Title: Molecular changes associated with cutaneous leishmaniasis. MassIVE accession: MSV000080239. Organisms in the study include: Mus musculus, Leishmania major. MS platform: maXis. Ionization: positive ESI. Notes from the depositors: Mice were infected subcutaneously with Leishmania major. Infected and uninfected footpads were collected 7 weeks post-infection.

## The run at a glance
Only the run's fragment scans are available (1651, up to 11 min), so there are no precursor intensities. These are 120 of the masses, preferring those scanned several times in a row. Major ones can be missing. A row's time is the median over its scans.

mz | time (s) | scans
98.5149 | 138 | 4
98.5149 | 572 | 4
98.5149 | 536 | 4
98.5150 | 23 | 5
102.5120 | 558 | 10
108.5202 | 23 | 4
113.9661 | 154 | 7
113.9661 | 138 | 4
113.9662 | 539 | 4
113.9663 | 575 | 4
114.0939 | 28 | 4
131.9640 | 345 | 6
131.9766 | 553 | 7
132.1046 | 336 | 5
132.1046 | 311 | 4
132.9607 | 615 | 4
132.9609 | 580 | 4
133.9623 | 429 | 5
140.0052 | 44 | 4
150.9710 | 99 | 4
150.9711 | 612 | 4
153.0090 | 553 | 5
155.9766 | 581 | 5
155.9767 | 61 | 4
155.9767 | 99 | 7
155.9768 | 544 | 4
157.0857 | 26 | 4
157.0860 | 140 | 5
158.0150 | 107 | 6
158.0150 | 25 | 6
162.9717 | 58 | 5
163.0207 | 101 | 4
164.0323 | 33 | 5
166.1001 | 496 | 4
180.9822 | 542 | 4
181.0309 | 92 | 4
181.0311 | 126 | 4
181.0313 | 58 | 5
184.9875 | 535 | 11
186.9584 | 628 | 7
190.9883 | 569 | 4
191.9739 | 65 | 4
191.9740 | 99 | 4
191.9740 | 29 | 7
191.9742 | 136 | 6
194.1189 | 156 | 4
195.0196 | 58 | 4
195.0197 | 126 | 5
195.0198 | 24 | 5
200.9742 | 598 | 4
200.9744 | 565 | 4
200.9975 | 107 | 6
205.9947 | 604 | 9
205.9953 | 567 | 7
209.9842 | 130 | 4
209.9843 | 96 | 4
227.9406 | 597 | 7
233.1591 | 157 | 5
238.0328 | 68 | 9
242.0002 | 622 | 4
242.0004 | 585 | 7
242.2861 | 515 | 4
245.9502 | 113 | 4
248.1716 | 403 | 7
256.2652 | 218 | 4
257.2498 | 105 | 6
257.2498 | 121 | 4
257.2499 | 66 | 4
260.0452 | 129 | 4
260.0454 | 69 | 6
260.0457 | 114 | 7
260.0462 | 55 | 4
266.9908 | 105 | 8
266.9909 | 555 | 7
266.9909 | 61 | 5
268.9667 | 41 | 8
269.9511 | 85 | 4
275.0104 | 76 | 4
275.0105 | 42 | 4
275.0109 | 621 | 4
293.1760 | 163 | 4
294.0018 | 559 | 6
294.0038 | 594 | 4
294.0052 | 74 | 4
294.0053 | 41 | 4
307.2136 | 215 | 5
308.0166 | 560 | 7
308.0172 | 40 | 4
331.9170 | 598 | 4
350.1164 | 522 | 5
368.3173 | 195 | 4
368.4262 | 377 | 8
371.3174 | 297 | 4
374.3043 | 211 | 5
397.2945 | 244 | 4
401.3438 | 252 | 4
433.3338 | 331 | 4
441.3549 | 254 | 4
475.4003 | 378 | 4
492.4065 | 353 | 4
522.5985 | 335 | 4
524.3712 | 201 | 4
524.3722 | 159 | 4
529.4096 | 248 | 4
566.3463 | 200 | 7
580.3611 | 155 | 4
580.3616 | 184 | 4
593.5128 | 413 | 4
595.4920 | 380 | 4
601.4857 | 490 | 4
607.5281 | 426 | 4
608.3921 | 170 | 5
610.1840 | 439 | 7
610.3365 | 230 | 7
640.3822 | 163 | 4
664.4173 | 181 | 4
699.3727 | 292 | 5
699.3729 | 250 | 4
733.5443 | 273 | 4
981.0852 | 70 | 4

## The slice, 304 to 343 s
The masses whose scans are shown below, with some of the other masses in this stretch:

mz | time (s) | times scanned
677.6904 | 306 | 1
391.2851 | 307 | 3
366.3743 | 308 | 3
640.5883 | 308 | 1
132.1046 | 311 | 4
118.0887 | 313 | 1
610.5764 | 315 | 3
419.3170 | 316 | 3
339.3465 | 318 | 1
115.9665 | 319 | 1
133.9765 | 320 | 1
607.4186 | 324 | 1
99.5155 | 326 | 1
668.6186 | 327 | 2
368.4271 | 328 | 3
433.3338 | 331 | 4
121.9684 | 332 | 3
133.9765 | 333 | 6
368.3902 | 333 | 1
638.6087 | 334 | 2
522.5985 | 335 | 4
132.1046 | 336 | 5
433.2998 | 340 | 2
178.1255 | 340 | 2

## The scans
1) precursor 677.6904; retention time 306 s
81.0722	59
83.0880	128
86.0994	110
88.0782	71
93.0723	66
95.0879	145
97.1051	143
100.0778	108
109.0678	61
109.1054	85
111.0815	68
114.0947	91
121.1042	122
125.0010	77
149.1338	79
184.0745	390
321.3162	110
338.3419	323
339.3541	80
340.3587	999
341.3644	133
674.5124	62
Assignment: Candidate ion formulas, none certain: C44H89N2O2+, score 0.19.

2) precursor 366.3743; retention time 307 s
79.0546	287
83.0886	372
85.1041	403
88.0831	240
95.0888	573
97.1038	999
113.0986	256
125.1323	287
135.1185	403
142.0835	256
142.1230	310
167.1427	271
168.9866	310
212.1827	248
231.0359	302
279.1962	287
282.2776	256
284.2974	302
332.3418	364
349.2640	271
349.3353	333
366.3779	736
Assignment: Ion formula probably C24H48NO+. This scan alone may not settle the call. Some main peaks are unassigned, so the spectrum may be mixed.

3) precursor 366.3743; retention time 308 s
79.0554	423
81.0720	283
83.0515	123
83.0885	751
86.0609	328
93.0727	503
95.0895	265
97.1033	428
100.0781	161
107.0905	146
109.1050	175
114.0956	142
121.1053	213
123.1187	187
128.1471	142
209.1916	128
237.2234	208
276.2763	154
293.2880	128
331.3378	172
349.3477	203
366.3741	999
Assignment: Ion formula probably C24H48NO+. Some main peaks are unassigned, so the spectrum may be mixed.

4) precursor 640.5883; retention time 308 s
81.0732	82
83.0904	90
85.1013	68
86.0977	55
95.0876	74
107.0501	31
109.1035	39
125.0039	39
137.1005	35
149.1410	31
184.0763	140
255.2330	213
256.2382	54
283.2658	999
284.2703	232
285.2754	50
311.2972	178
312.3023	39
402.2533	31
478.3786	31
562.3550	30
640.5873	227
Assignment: Ion formula probably C39H78NO5+.
Annotated peaks: 640.5873 C39H78NO5+ precursor; 311.2972 C20H39O2+; 283.2658 C18H35O2+; 255.2330 C16H31O2+; 95.0876 C7H11+; 85.1013 C6H13+

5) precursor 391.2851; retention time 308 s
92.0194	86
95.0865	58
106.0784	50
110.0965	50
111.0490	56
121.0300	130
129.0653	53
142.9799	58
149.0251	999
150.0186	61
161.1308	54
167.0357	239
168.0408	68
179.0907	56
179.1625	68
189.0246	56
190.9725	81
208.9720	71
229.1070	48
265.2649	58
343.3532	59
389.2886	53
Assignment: Likely formula C24H38O4 ([M+H]+, ion C24H39O4+). Confidence 0.95. Class: Benzene and substituted derivatives.
Annotated peaks: 167.0357 C8H7O4+; 149.0251 C8H5O3+; 121.0300 C7H5O2+; 95.0865 C7H11+

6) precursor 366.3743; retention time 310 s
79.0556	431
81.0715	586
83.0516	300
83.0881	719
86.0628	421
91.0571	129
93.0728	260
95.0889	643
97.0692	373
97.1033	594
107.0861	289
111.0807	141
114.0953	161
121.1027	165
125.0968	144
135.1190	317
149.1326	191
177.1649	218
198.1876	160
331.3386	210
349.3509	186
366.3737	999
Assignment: Likely formula C24H47NO ([M+H]+, ion C24H48NO+).

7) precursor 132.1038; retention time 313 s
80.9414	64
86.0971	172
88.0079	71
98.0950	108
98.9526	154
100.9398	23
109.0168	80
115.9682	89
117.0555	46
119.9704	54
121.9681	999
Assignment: No annotation.

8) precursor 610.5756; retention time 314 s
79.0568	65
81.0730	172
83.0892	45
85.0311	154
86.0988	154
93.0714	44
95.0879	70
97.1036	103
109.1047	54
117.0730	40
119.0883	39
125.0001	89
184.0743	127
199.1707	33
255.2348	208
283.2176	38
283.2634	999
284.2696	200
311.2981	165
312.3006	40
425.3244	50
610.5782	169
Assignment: Ion formula probably C38H76NO4+. Confidence 0.81.
Annotated peaks: 610.5782 C38H76NO4+ precursor; 311.2981 C20H39O2+; 283.2634 C18H35O2+; 255.2348 C16H31O2+; 93.0714 C7H9+

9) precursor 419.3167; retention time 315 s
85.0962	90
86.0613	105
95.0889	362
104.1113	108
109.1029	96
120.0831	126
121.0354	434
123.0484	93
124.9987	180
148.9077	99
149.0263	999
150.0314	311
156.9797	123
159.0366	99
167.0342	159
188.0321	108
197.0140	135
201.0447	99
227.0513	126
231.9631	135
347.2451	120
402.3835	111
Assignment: Ion formula probably C26H43O4+. Some main peaks are unassigned, so the spectrum may be mixed.

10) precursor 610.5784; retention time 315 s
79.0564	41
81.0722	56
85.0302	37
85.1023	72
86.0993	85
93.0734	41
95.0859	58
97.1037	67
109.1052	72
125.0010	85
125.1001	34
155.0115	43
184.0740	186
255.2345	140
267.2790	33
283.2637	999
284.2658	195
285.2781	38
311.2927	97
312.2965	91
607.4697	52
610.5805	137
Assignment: Ion formula probably C38H76NO4+. Confidence 0.66.
Annotated peaks: 610.5805 C38H76NO4+ precursor; 311.2927 C20H39O2+; 283.2637 C18H35O2+; 255.2345 C16H31O2+; 95.0859 C7H11+; 85.1023 C6H13+

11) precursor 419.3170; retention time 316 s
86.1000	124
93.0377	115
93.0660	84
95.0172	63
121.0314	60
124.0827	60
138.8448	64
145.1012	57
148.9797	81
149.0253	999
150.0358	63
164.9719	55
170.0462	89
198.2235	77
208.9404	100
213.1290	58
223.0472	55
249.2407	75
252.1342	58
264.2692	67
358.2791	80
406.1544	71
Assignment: Ion formula probably C26H43O4+. Confidence 0.68. Class: Benzene and substituted derivatives.
Annotated peaks: 213.1290 C15H17O+; 149.0253 C8H5O3+; 145.1012 C11H13+

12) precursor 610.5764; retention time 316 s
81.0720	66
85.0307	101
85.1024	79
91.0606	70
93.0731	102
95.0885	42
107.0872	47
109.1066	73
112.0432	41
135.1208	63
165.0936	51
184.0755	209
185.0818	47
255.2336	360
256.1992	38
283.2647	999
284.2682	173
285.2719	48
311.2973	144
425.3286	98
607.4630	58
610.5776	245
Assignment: The ion is C38H76NO4+. Confidence 0.95.
Annotated peaks: 610.5776 C38H76NO4+ precursor; 311.2973 C20H39O2+; 283.2647 C18H35O2+; 255.2336 C16H31O2+; 107.0872 C8H11+; 85.1024 C6H13+

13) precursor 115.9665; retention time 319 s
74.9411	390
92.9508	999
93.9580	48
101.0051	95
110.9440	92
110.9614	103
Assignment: Reads as inorganic or metal-containing ion. Confidence 0.80.

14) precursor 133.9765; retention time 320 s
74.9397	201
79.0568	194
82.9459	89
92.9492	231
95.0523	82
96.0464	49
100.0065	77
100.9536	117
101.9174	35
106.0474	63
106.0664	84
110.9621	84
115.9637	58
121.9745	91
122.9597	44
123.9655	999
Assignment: Reads as inorganic or metal-containing ion. Confidence 0.80.

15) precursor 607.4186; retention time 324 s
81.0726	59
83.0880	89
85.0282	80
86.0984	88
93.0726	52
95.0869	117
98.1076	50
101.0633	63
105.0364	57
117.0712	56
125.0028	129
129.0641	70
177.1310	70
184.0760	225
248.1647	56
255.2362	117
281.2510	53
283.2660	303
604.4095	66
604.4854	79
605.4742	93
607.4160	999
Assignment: No confident match or formula.

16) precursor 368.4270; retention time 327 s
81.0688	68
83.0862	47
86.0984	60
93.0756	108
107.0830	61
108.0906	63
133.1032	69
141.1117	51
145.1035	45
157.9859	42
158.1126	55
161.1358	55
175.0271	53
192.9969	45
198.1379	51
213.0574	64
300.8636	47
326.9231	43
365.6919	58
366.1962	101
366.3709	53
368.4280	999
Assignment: Unassigned.

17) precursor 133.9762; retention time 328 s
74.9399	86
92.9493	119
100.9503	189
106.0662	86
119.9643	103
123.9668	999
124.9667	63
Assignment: Reads as inorganic or metal-containing ion. Confidence 0.80.

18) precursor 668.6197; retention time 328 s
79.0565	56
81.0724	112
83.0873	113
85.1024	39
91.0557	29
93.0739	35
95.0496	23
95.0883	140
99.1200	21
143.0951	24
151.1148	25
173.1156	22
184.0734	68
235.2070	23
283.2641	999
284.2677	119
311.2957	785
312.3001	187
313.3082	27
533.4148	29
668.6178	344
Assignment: Ion formula probably C41H82NO5+.
Annotated peaks: 668.6178 C41H82NO5+ precursor; 311.2957 C20H39O2+; 283.2641 C18H35O2+; 83.0873 C6H11+

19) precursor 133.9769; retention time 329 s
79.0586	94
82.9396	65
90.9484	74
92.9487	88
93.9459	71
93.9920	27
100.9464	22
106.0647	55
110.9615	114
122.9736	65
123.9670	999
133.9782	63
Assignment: Reads as inorganic or metal-containing ion. Confidence 0.80.

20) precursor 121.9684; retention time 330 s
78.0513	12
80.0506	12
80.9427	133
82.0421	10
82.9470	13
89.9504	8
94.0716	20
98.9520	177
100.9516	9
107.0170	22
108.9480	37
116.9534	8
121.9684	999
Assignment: Reads as inorganic or metal-containing ion. Confidence 0.80.

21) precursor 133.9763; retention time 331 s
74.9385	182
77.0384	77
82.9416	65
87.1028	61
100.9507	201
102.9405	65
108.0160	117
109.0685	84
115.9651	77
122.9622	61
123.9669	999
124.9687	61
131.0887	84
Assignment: Reads as inorganic or metal-containing ion. Confidence 0.80.

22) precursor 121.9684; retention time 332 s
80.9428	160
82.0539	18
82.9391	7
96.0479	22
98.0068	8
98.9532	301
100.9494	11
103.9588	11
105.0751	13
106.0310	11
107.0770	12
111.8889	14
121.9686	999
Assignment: Reads as inorganic or metal-containing ion. Confidence 0.80.

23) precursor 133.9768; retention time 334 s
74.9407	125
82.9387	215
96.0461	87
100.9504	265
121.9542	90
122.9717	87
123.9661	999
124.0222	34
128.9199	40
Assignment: Reads as inorganic or metal-containing ion. Confidence 0.80.

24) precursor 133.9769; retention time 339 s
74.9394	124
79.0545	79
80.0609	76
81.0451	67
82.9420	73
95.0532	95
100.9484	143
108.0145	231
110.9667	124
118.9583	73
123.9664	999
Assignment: Reads as inorganic or metal-containing ion. This scan alone may not settle the call. Confidence 0.78.

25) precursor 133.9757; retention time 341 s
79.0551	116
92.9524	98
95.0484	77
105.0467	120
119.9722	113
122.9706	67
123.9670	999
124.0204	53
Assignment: Reads as inorganic or metal-containing ion. Confidence 0.80.

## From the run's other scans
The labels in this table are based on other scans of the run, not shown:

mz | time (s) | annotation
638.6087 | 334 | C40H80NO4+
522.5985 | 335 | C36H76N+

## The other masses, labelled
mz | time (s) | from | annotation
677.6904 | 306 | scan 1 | unknown
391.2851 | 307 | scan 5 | probably C24H38O4 [M+H]+
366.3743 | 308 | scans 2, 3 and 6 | probably C24H47NO [M+H]+
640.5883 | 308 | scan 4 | tentatively C39H78NO5+
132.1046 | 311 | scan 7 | unknown
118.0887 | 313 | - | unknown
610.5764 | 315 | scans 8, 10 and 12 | tentatively C38H76NO4+
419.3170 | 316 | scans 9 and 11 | tentatively C26H43O4+ (the spectrum may be mixed)
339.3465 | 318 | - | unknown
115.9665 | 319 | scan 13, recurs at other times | probably an inorganic or metal-containing ion (perhaps background, or a peak's tail)
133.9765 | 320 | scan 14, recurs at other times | probably an inorganic or metal-containing ion (perhaps background, or a peak's tail)
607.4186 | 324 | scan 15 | unknown
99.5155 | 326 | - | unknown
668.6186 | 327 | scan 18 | tentatively C41H82NO5+
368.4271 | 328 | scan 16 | unknown
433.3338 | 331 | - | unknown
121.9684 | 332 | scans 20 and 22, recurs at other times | probably an inorganic or metal-containing ion (perhaps background, or a peak's tail)
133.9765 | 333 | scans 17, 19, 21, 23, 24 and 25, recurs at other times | probably an inorganic or metal-containing ion (perhaps background, or a peak's tail)
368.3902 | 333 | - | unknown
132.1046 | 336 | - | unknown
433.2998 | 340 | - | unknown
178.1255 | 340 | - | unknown